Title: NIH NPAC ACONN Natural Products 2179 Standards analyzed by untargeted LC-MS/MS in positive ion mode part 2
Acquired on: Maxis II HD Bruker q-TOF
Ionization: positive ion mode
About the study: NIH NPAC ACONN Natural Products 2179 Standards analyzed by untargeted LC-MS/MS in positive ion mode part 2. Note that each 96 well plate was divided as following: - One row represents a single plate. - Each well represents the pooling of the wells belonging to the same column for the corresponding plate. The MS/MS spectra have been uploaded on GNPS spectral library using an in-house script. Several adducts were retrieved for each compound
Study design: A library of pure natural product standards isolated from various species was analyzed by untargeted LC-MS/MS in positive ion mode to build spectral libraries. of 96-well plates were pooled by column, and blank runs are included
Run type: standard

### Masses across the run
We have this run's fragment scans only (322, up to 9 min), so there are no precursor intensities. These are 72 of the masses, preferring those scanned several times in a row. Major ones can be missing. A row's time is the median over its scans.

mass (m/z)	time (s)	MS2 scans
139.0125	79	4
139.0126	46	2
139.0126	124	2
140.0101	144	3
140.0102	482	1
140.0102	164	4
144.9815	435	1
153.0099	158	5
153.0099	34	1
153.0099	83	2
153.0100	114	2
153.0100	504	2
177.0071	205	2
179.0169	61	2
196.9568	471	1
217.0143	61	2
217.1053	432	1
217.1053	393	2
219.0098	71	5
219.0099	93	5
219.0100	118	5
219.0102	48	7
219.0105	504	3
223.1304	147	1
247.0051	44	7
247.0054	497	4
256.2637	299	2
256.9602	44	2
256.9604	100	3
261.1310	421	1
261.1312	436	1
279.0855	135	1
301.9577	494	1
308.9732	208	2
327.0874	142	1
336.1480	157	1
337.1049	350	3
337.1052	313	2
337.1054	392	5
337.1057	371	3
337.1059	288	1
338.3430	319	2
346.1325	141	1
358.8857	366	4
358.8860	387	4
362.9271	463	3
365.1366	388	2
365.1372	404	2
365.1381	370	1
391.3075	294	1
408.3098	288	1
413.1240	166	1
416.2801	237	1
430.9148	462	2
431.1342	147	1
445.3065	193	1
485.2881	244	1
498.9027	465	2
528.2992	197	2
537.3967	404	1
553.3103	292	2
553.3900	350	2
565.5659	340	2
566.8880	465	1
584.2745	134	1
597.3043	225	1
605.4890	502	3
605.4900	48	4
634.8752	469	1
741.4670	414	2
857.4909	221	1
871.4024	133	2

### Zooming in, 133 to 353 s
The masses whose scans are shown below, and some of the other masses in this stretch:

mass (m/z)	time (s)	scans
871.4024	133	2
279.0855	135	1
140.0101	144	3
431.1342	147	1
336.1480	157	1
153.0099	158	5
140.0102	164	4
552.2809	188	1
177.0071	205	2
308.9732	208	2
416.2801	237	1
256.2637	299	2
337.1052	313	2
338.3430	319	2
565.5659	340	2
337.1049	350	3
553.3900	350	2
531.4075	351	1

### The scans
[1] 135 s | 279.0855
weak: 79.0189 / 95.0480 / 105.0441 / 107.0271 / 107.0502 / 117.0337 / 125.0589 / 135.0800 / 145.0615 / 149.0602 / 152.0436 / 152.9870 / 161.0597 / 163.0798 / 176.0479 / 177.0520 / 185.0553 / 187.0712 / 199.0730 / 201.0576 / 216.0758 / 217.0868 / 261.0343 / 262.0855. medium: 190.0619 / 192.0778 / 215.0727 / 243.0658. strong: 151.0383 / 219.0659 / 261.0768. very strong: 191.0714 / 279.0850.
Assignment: The ion is C14H15O6+. (p = 1.00) Class: Benzopyrans.

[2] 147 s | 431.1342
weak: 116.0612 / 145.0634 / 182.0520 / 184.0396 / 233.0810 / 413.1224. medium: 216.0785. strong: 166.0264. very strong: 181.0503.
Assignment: Likely formula C22H22O9 ([M+H]+, ion C22H23O9+). (p = 0.92).
Chance of each structure for C22H22O9 [M+H]+: COc1c(O)c(O)cc(C)c1C(=O)OC1CC2=C(COC(C=CC=O)=C2)C(=O)C1(C)O (in silico) (7%) | COc1c(O)c(O)cc(C)c1C(=O)OC1C2=COC(C=CCO)=CC2=CC(=O)C1(C)O (in silico) (4%) | something else (89%)

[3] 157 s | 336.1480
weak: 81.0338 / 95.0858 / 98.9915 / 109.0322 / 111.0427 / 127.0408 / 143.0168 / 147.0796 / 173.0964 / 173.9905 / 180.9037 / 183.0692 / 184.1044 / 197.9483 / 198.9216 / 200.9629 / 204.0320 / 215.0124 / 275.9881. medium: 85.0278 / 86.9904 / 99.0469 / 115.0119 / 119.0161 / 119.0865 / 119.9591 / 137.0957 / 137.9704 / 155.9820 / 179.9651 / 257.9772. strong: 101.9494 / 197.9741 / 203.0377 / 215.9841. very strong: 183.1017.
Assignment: The ion is C14H26NO6S+. (p = 0.96)

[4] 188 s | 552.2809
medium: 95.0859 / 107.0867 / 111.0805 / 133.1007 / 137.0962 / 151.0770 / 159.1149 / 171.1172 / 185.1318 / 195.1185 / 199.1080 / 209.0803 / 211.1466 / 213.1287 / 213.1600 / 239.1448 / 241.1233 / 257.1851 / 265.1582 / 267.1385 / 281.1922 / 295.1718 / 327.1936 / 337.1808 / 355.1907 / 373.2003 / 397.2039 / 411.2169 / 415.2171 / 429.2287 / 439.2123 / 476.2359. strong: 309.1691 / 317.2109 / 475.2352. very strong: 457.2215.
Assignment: The ion is C28H42NO10+. (p = 0.99)

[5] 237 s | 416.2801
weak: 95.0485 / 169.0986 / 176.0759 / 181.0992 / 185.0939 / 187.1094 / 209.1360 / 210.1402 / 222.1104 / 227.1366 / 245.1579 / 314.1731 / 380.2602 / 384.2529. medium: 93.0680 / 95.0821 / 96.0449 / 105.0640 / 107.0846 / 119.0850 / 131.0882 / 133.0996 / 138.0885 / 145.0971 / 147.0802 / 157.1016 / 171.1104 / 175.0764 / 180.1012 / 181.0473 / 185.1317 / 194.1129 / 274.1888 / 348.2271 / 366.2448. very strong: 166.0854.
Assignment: The ion is C25H38NO4+. (p = 0.99)

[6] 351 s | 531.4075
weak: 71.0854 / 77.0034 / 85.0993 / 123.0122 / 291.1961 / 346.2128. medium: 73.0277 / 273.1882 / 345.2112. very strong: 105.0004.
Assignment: Likely formula C30H58O5S ([M+H]+, ion C30H59O5S+). (p = 0.99). Class: Carboxylic acids and derivatives.
Chance of each structure for C30H58O5S [M+H]+: Didodecyl 3,3'-sulphinylbispropionate, CCCCCCCCCCCCOC(=O)CC[S+]([O-])CCC(=O)OCCCCCCCCCCCC (44%) | CCCCCCCCCCCCOC(=O)CCSCCC(=O)OCCCCCCC(O)CCCCC (4%) | CCCCCCCCCCCCOC(=O)CCSCC(O)C(=O)OCCCCCCCCCCCC (3%) | CCCCCCCCCCCCOC(=O)CCSCCC(=O)OCCCCCCCCCCCCO (in silico) (3%) | something else (46%)

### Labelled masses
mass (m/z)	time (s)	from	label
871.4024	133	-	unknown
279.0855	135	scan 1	C14H15O6+
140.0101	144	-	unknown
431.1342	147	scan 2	probably C22H22O9 [M+H]+
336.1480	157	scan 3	C14H26NO6S+
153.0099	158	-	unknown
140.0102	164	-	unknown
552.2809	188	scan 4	C28H42NO10+
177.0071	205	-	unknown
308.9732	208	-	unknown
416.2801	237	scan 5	C25H38NO4+
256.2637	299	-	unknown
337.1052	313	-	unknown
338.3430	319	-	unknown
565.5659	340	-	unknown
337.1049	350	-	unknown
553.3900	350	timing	probably [M+Na]+ of the molecule that gives 531.4075 (C30H58O5S)
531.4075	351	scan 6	probably C30H58O5S [M+H]+

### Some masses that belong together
- At 351 s, 2 masses probably come from one molecule, C30H58O5S: 531.4075 [M+H]+ and 553.3900 [M+Na]+.